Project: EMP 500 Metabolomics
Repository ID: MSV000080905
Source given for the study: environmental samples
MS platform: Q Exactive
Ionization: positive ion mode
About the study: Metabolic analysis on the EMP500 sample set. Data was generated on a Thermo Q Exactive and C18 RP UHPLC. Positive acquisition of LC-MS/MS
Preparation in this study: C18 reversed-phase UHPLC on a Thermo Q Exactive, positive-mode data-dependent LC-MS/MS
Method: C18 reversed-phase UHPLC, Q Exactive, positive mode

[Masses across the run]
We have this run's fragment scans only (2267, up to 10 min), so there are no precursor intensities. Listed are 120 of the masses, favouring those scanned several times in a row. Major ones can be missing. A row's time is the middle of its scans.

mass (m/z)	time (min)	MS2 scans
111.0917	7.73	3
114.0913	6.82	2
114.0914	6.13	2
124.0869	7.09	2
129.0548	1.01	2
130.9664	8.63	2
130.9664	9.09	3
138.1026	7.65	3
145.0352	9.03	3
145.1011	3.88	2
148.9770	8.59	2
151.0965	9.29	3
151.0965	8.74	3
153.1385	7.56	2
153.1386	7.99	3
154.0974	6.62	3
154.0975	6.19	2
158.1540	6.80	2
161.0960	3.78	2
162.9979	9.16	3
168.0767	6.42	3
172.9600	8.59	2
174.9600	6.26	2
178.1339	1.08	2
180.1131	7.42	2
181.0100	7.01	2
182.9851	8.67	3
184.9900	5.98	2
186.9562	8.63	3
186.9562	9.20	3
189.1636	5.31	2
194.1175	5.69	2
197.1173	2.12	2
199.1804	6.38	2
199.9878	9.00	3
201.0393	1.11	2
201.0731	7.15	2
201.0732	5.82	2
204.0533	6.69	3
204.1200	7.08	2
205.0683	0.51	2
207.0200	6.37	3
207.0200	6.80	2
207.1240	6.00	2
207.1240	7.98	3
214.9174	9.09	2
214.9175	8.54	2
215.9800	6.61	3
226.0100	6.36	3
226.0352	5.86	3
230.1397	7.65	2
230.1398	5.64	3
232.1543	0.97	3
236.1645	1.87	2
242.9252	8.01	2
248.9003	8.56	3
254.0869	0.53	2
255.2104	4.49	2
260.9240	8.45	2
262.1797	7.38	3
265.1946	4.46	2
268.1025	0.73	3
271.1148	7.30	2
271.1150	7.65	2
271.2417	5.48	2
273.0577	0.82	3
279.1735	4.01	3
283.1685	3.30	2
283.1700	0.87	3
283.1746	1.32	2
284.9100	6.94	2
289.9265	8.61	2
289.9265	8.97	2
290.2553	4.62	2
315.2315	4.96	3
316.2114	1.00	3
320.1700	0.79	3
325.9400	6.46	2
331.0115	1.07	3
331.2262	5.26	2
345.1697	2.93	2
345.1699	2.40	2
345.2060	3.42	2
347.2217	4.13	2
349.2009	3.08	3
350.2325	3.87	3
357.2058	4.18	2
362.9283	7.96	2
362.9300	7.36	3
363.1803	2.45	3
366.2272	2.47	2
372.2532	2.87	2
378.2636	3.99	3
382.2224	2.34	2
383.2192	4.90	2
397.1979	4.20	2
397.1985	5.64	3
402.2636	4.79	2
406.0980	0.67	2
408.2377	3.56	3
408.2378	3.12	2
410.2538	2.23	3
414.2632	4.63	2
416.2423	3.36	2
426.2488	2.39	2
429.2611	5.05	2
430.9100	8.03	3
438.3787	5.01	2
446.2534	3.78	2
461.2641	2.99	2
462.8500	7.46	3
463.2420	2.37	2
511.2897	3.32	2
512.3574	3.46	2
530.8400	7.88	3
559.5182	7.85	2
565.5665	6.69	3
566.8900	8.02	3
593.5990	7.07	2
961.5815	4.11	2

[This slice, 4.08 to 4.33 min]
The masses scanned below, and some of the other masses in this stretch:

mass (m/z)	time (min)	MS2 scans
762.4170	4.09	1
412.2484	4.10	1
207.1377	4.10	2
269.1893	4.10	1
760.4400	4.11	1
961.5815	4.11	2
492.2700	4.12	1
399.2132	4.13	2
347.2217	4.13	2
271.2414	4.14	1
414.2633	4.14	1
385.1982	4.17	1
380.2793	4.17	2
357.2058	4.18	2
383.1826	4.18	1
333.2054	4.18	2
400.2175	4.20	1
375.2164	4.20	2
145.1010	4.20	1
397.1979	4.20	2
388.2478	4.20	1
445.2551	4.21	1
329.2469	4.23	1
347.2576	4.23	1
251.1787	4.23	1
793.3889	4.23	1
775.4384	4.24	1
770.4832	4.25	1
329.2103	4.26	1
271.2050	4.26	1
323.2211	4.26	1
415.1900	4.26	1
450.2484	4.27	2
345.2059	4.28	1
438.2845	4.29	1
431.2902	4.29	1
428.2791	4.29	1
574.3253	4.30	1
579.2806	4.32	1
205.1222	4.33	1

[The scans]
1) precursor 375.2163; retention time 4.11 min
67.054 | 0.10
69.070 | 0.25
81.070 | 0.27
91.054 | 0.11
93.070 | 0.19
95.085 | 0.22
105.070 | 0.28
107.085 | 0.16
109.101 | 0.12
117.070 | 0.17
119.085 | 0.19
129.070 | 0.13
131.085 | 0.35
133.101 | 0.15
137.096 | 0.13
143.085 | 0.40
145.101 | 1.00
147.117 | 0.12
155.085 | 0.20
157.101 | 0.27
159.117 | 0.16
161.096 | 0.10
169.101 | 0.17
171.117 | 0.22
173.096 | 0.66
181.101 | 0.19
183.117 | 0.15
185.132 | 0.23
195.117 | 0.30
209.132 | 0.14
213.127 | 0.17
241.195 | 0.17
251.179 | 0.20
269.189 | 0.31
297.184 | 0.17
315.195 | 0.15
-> Likely formula C22H30O5 ([M+H]+, ion C22H31O5+).
Annotated peaks:
67.054: C5H7+
69.070: C5H9+
81.070: C6H9+
91.054: C7H7+
93.070: C7H9+
95.085: C7H11+
105.070: C8H9+
107.085: C8H11+
109.101: C8H13+
117.070: C9H9+
119.085: C9H11+
129.070: C10H9+
131.085: C10H11+
133.101: C10H13+
137.096: C9H13O+
143.085: C11H11+
145.101: C11H13+
147.117: C11H15+
155.085: C12H11+
157.101: C12H13+
159.117: C12H15+
161.096: C11H13O+
169.101: C13H13+
171.117: C13H15+
173.096: C12H13O+
181.101: C14H13+
183.117: C14H15+
185.132: C14H17+
195.117: C15H15+
209.132: C16H17+
213.127: C15H17O+
241.195: C18H25+
251.179: C19H23+
269.189: C19H25O+
297.184: C20H25O2+ (loss of C2H6O3)
315.195: C20H27O3+ (loss of C2H4O2)
Structure candidates for C22H30O5 [M+H]+, most likely first:
CC(=O)OC1OC(=O)C(CCC=C(C)C)C2CCC(C)=CCC=C(C=O)C12 (0.25)
other (0.75)

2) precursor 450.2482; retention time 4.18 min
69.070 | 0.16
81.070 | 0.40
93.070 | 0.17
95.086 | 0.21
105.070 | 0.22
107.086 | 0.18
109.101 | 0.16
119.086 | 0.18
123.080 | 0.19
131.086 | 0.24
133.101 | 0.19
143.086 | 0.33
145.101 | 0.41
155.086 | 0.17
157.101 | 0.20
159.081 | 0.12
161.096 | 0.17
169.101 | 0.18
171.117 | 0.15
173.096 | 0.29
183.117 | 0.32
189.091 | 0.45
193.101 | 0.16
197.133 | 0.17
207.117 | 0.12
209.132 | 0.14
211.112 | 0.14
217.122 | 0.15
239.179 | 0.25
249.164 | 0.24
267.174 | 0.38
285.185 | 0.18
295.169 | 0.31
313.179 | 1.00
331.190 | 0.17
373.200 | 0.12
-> Likely formula C24H32O7 ([M+NH4]+, ion C24H36NO7+).
Annotated peaks:
69.070: C5H9+
81.070: C6H9+
93.070: C7H9+
95.086: C7H11+
105.070: C8H9+
107.086: C8H11+
109.101: C8H13+
119.086: C9H11+
123.080: C8H11O+
131.086: C10H11+
133.101: C10H13+
143.086: C11H11+
145.101: C11H13+
155.086: C12H11+
157.101: C12H13+
159.081: C11H11O+
161.096: C11H13O+
169.101: C13H13+
171.117: C13H15+
173.096: C12H13O+
183.117: C14H15+
189.091: C12H13O2+
193.101: C15H13+
197.133: C15H17+
207.117: C16H15+
209.132: C16H17+
211.112: C15H15O+
217.122: C14H17O2+
239.179: C18H23+
267.174: C19H23O+
285.185: C19H25O2+
313.179: C20H25O3+
331.190: C20H27O4+
373.200: C22H29O5+ (loss of C2H7NO2)

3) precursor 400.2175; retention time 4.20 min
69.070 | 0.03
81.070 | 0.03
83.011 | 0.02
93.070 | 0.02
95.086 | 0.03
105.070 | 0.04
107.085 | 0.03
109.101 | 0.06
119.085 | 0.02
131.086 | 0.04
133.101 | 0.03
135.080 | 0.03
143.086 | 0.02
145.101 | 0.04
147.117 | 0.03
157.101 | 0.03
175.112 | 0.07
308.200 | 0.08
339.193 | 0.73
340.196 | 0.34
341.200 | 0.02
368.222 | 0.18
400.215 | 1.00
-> Small ions: 145.101 C11H13+, 109.101 C8H13+, 105.070 C8H9+.

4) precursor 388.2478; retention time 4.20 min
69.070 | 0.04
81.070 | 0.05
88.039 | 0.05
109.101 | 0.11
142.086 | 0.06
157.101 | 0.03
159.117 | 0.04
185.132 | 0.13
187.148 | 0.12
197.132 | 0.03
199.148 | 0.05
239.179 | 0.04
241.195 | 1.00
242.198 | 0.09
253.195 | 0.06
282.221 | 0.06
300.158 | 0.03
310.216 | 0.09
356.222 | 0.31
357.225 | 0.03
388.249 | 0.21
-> Likely formula C23H33NO4 ([M+H]+, ion C23H34NO4+).
Annotated peaks:
81.070: C6H9+
88.039: C3H6NO2+
109.101: C8H13+
142.086: C7H12NO2+
185.132: C14H17+
187.148: C14H19+
199.148: C15H19+
239.179: C18H23+
241.195: C18H25+
253.195: C19H25+
282.221: C20H28N+
310.216: C21H28NO+ (loss of C2H6O3)
356.222: C22H30NO3+ (loss of CH4O)
388.249: C23H34NO4+ (precursor)

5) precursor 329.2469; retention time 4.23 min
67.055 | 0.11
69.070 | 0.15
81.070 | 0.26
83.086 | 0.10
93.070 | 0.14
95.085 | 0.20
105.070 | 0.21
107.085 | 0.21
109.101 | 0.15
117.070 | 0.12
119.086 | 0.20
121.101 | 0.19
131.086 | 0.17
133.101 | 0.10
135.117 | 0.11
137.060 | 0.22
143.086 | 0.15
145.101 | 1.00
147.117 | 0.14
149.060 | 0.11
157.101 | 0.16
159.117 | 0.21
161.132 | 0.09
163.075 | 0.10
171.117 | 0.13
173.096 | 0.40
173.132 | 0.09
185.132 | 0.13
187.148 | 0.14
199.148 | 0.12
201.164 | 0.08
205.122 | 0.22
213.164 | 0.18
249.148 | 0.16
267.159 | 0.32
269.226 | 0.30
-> Ion formula C22H33O2+; adduct and structure open.
Annotated peaks:
67.055: C5H7+
69.070: C5H9+
81.070: C6H9+
83.086: C6H11+
93.070: C7H9+
95.085: C7H11+
105.070: C8H9+
107.085: C8H11+
109.101: C8H13+
117.070: C9H9+
119.086: C9H11+
121.101: C9H13+
131.086: C10H11+
133.101: C10H13+
135.117: C10H15+
137.060: C8H9O2+
143.086: C11H11+
145.101: C11H13+
147.117: C11H15+
149.060: C9H9O2+
157.101: C12H13+
159.117: C12H15+
161.132: C12H17+
163.075: C10H11O2+
171.117: C13H15+
173.096: C12H13O+
173.132: C13H17+
185.132: C14H17+
187.148: C14H19+
199.148: C15H19+
201.164: C15H21+
205.122: C13H17O2+
213.164: C16H21+
269.226: C20H29+ (loss of C2H4O2)

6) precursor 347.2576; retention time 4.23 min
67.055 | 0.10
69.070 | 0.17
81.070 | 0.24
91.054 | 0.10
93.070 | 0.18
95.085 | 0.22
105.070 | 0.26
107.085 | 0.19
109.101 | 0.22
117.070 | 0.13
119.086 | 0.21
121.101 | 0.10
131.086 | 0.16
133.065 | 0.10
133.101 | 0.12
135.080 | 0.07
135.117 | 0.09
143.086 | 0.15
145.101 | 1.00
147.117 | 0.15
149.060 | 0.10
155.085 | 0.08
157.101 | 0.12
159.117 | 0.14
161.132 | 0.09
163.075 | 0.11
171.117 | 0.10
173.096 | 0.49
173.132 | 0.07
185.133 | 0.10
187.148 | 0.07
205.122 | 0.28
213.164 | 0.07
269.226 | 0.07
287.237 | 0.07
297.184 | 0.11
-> Ion formula C22H35O3+; adduct and structure open.
Annotated peaks:
67.055: C5H7+
69.070: C5H9+
81.070: C6H9+
91.054: C7H7+
93.070: C7H9+
95.085: C7H11+
105.070: C8H9+
107.085: C8H11+
109.101: C8H13+
117.070: C9H9+
119.086: C9H11+
121.101: C9H13+
131.086: C10H11+
133.065: C9H9O+
133.101: C10H13+
135.080: C9H11O+
135.117: C10H15+
143.086: C11H11+
145.101: C11H13+
147.117: C11H15+
149.060: C9H9O2+
155.085: C12H11+
157.101: C12H13+
159.117: C12H15+
161.132: C12H17+
163.075: C10H11O2+
171.117: C13H15+
173.096: C12H13O+
173.132: C13H17+
185.133: C14H17+
187.148: C14H19+
205.122: C13H17O2+
213.164: C16H21+
269.226: C20H29+ (loss of C2H6O3)
287.237: C20H31O+ (loss of C2H4O2)

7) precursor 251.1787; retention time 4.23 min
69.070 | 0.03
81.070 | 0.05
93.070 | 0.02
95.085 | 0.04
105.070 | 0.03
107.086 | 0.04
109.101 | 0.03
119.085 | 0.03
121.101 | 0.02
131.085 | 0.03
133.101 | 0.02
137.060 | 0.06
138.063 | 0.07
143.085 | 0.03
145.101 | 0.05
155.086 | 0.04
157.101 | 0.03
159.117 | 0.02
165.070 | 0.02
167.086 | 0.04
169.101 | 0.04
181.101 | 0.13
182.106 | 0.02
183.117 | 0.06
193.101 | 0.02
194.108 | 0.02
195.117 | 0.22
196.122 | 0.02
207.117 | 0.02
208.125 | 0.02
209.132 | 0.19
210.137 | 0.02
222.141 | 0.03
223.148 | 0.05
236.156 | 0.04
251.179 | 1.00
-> Ion formula C19H23+; adduct and structure open.
Annotated peaks:
69.070: C5H9+
81.070: C6H9+
93.070: C7H9+
95.085: C7H11+
105.070: C8H9+
107.086: C8H11+
109.101: C8H13+
119.085: C9H11+
121.101: C9H13+
131.085: C10H11+
133.101: C10H13+
143.085: C11H11+
145.101: C11H13+
155.086: C12H11+ (loss of C7H12)
157.101: C12H13+ (loss of C7H10)
159.117: C12H15+ (loss of C7H8)
165.070: C13H9+ (loss of C6H14)
167.086: C13H11+ (loss of C6H12)
169.101: C13H13+ (loss of C6H10)
181.101: C14H13+ (loss of C5H10)
183.117: C14H15+ (loss of C5H8)
193.101: C15H13+ (loss of C4H10)
195.117: C15H15+ (loss of C4H8)
207.117: C16H15+ (loss of C3H8)
209.132: C16H17+ (loss of C3H6)
222.141: C17H18+•
223.148: C17H19+ (loss of C2H4)
236.156: C18H20+•
251.179: C19H23+ (precursor)

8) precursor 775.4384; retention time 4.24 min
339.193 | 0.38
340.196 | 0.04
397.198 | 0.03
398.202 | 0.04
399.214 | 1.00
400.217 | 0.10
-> Ion formula C44H64NaO10+; adduct and structure open.
Annotated peaks:
339.193: C20H28NaO3+
399.214: C22H32NaO5+

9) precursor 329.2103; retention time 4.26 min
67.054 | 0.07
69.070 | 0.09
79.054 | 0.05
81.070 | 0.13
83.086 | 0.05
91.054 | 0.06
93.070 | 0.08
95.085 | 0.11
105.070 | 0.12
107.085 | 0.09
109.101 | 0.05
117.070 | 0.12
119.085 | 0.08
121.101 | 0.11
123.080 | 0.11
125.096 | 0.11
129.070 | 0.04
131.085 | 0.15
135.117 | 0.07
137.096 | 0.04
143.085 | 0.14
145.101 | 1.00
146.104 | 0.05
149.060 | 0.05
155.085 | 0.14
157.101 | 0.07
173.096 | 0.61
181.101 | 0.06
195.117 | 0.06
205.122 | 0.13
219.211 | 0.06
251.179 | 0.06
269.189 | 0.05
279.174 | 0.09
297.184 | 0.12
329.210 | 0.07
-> Ion formula C21H29O3+; adduct and structure open.
Annotated peaks:
67.054: C5H7+
69.070: C5H9+
79.054: C6H7+
81.070: C6H9+
83.086: C6H11+
91.054: C7H7+
93.070: C7H9+
95.085: C7H11+
105.070: C8H9+
107.085: C8H11+
109.101: C8H13+
117.070: C9H9+
119.085: C9H11+
121.101: C9H13+
123.080: C8H11O+
125.096: C8H13O+
129.070: C10H9+
131.085: C10H11+
135.117: C10H15+
137.096: C9H13O+
143.085: C11H11+
145.101: C11H13+
149.060: C9H9O2+
155.085: C12H11+
157.101: C12H13+
173.096: C12H13O+
181.101: C14H13+
195.117: C15H15+
205.122: C13H17O2+
251.179: C19H23+ (loss of C2H6O3)
269.189: C19H25O+ (loss of C2H4O2)
279.174: C20H23O+
297.184: C20H25O2+ (loss of CH4O)
329.210: C21H29O3+ (precursor)

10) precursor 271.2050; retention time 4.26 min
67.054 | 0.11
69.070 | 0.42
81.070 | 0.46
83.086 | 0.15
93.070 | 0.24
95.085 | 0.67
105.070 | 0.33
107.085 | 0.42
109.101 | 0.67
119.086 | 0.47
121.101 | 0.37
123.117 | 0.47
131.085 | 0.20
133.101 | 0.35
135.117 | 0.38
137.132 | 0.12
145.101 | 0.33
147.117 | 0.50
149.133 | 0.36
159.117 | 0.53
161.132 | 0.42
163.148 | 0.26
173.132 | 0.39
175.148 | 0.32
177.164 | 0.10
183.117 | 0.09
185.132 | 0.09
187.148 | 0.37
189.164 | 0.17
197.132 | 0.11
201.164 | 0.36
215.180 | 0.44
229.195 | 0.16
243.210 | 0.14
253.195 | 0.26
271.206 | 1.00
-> Ion formula C19H27O+; adduct and structure open.
Annotated peaks:
67.054: C5H7+
69.070: C5H9+
81.070: C6H9+
83.086: C6H11+
93.070: C7H9+
95.085: C7H11+
105.070: C8H9+
107.085: C8H11+
109.101: C8H13+
119.086: C9H11+
121.101: C9H13+
123.117: C9H15+
131.085: C10H11+
133.101: C10H13+
135.117: C10H15+
137.132: C10H17+
145.101: C11H13+
147.117: C11H15+
149.133: C11H17+
159.117: C12H15+
161.132: C12H17+
163.148: C12H19+
173.132: C13H17+ (loss of C6H10O)
175.148: C13H19+ (loss of C6H8O)
177.164: C13H21+ (loss of C6H6O)
183.117: C14H15+ (loss of C5H12O)
185.132: C14H17+ (loss of C5H10O)
187.148: C14H19+ (loss of C5H8O)
189.164: C14H21+ (loss of C5H6O)
197.132: C15H17+ (loss of C4H10O)
201.164: C15H21+ (loss of C4H6O)
215.180: C16H23+ (loss of C3H4O)
229.195: C17H25+ (loss of C2H2O)
243.210: C18H27+ (loss of CO)
253.195: C19H25+ (loss of H2O)
271.206: C19H27O+ (precursor)

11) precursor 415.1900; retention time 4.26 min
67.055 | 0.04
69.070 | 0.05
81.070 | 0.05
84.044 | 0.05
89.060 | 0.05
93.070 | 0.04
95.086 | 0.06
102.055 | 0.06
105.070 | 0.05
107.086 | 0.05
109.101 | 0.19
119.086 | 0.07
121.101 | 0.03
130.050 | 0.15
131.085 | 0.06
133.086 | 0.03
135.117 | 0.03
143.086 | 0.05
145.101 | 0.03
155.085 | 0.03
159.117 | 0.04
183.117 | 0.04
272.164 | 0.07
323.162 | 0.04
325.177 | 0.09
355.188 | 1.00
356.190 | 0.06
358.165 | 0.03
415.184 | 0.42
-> Small ions: 131.085 C10H11+, 130.050 C5H8NO3+, 119.086 C9H11+, 109.101 C8H13+, 105.070 C8H9+, 102.055 C4H8NO2+, 95.086 C7H11+, 89.060 C4H9O2+, 84.044 C4H6NO+, 69.070 C5H9+. Candidate ion formulas, none certain: C19H31N2O6S+, score 0.13.

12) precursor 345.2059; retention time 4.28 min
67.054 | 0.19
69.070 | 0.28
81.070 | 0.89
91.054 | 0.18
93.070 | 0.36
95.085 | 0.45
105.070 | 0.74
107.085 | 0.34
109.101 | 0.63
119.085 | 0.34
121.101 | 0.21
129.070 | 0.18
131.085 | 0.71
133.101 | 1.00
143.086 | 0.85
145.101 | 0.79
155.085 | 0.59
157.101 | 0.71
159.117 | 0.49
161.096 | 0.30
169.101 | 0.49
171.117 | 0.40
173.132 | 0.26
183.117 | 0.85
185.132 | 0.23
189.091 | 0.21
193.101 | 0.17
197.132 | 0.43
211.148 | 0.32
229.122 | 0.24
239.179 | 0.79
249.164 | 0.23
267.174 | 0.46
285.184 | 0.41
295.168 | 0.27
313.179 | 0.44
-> Ion formula C21H29O4+; adduct and structure open.
Annotated peaks:
67.054: C5H7+
69.070: C5H9+
81.070: C6H9+
91.054: C7H7+
93.070: C7H9+
95.085: C7H11+
105.070: C8H9+
107.085: C8H11+
109.101: C8H13+
119.085: C9H11+
121.101: C9H13+
129.070: C10H9+
131.085: C10H11+
133.101: C10H13+
143.086: C11H11+
145.101: C11H13+
155.085: C12H11+
157.101: C12H13+
159.117: C12H15+
161.096: C11H13O+
169.101: C13H13+
171.117: C13H15+
173.132: C13H17+
183.117: C14H15+
185.132: C14H17+
189.091: C12H13O2+
197.132: C15H17+
211.148: C16H19+
229.122: C15H17O2+
239.179: C18H23+
249.164: C19H21+
267.174: C19H23O+ (loss of C2H6O3)
285.184: C19H25O2+ (loss of C2H4O2)
295.168: C20H23O2+
313.179: C20H25O3+ (loss of CH4O)

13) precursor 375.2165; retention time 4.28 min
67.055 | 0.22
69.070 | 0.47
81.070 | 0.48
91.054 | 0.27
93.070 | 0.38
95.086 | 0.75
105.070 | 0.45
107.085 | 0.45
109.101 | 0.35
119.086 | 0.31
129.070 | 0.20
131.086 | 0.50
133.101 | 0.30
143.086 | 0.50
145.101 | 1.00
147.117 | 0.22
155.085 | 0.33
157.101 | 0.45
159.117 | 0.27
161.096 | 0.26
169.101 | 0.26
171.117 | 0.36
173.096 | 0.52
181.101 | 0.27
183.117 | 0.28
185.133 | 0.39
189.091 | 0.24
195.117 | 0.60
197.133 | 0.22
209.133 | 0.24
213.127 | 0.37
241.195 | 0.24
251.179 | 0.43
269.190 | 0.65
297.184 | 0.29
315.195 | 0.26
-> Likely formula C22H30O5 ([M+H]+, ion C22H31O5+).
Annotated peaks:
67.055: C5H7+
69.070: C5H9+
81.070: C6H9+
91.054: C7H7+
93.070: C7H9+
95.086: C7H11+
105.070: C8H9+
107.085: C8H11+
109.101: C8H13+
119.086: C9H11+
129.070: C10H9+
131.086: C10H11+
133.101: C10H13+
143.086: C11H11+
145.101: C11H13+
147.117: C11H15+
155.085: C12H11+
157.101: C12H13+
159.117: C12H15+
161.096: C11H13O+
169.101: C13H13+
171.117: C13H15+
173.096: C12H13O+
181.101: C14H13+
183.117: C14H15+
185.133: C14H17+
189.091: C12H13O2+
195.117: C15H15+
197.133: C15H17+
209.133: C16H17+
213.127: C15H17O+
241.195: C18H25+
251.179: C19H23+
269.190: C19H25O+
297.184: C20H25O2+ (loss of C2H6O3)
315.195: C20H27O3+ (loss of C2H4O2)
Structure candidates for C22H30O5 [M+H]+, most likely first:
CC(=O)OC1OC(=O)C(CCC=C(C)C)C2CCC(C)=CCC=C(C=O)C12 (0.24)
other (0.76)

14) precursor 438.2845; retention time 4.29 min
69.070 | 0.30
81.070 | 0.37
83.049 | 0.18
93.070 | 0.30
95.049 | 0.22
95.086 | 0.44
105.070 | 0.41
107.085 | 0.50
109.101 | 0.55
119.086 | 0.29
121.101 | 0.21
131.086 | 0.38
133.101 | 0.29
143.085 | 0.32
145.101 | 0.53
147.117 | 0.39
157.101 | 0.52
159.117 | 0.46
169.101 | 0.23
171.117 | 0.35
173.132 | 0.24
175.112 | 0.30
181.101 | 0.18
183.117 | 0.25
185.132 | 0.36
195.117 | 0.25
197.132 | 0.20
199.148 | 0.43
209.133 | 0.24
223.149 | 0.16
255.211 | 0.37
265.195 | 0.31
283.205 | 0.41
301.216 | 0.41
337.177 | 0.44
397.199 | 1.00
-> Likely formula C24H36O6 ([M+NH4]+, ion C24H40NO6+).
Annotated peaks:
69.070: C5H9+
81.070: C6H9+
83.049: C5H7O+
93.070: C7H9+
95.049: C6H7O+
95.086: C7H11+
105.070: C8H9+
107.085: C8H11+
109.101: C8H13+
119.086: C9H11+
121.101: C9H13+
131.086: C10H11+
133.101: C10H13+
143.085: C11H11+
145.101: C11H13+
147.117: C11H15+
157.101: C12H13+
159.117: C12H15+
169.101: C13H13+
171.117: C13H15+
173.132: C13H17+
175.112: C12H15O+
181.101: C14H13+
183.117: C14H15+
185.132: C14H17+
195.117: C15H15+
197.132: C15H17+
199.148: C15H19+
209.133: C16H17+
223.149: C17H19+
255.211: C19H27+
301.216: C20H29O2+

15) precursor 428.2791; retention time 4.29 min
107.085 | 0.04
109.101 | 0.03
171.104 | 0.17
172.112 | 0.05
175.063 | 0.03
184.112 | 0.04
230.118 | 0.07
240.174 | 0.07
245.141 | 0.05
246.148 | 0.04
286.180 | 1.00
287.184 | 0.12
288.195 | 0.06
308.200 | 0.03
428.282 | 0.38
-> Likely formula C26H37NO4 ([M+H]+, ion C26H38NO4+).
Annotated peaks:
107.085: C8H11+
171.104: C12H13N+•
172.112: C12H14N+
230.118: C14H16NO2+
240.174: C17H22N+
286.180: C18H24NO2+
288.195: C18H26NO2+
428.282: C26H38NO4+ (precursor)

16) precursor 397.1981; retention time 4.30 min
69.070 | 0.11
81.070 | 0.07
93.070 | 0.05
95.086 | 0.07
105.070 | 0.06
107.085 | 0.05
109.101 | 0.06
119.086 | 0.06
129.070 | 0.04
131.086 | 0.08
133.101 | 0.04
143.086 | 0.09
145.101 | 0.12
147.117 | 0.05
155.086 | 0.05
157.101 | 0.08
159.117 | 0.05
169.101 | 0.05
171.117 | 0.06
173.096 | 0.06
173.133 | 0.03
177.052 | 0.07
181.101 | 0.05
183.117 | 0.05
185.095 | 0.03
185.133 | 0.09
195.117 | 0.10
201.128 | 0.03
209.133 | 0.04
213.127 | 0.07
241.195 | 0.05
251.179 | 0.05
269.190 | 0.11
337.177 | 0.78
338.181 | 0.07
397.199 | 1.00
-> Comes out with scan 1, and the two masses fit one molecule, C22H30O5, as [M+H]+ there and [M+Na]+ here. The ion is then C22H30NaO5+.
Annotated peaks:
69.070: C5H9+
81.070: C6H9+
93.070: C7H9+
95.086: C7H11+
105.070: C8H9+
107.085: C8H11+
109.101: C8H13+
119.086: C9H11+
129.070: C10H9+
131.086: C10H11+
133.101: C10H13+
143.086: C11H11+
145.101: C11H13+
147.117: C11H15+
155.086: C12H11+
157.101: C12H13+
159.117: C12H15+
169.101: C13H13+
171.117: C13H15+
173.096: C12H13O+
177.052: C8H10NaO3+
181.101: C14H13+
183.117: C14H15+
185.095: C13H13O+
185.133: C14H17+
195.117: C15H15+
209.133: C16H17+
213.127: C15H17O+
241.195: C18H25+
251.179: C19H23+
269.190: C19H25O+
337.177: C20H26NaO3+ (loss of C2H4O2)
397.199: C22H30NaO5+ (precursor)

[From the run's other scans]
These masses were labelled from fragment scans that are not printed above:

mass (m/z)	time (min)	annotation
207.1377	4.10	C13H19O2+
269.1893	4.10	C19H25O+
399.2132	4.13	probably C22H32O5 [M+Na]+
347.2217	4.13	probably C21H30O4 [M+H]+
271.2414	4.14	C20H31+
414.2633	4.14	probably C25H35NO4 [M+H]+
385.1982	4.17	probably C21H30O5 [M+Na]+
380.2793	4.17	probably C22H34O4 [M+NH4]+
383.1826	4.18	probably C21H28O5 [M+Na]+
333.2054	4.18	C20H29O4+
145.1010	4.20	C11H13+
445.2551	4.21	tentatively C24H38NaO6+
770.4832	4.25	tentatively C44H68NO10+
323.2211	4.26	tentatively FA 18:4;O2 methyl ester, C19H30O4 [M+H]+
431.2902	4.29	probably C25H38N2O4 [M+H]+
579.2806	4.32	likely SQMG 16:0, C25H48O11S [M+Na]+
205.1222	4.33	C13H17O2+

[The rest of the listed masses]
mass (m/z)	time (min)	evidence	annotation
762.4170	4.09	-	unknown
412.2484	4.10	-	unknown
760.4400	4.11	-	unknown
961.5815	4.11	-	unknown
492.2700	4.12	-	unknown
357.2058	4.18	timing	probably [M+H-H2O]+ of the molecule that gives 375.2164 (C22H30O5)
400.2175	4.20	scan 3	unknown
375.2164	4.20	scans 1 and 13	probably C22H30O5 [M+H]+
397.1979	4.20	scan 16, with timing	probably [M+Na]+ of the molecule that gives 375.2164 (C22H30O5)
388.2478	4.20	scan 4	probably C23H33NO4 [M+H]+
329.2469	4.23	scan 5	C22H33O2+
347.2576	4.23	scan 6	C22H35O3+
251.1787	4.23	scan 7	C19H23+
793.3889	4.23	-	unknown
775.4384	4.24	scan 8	C44H64NaO10+
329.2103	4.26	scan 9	C21H29O3+
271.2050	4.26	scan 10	C19H27O+
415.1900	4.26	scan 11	unknown
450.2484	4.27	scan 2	probably C24H32O7 [M+NH4]+
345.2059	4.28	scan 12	C21H29O4+
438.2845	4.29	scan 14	probably C24H36O6 [M+NH4]+
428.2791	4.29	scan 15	probably C26H37NO4 [M+H]+
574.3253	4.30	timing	probably [M+NH4]+ of the molecule that gives 579.2806 (likely SQMG 16:0)

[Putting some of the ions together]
- At 4.20 min, 3 masses probably come from one molecule, C22H30O5: 375.2164 [M+H]+, 397.1979 [M+Na]+ and 357.2058 [M+H-H2O]+.
- At 4.32 min, 2 masses probably come from one molecule, likely SQMG 16:0 (C25H48O11S): 579.2806 [M+Na]+ and 574.3253 [M+NH4]+.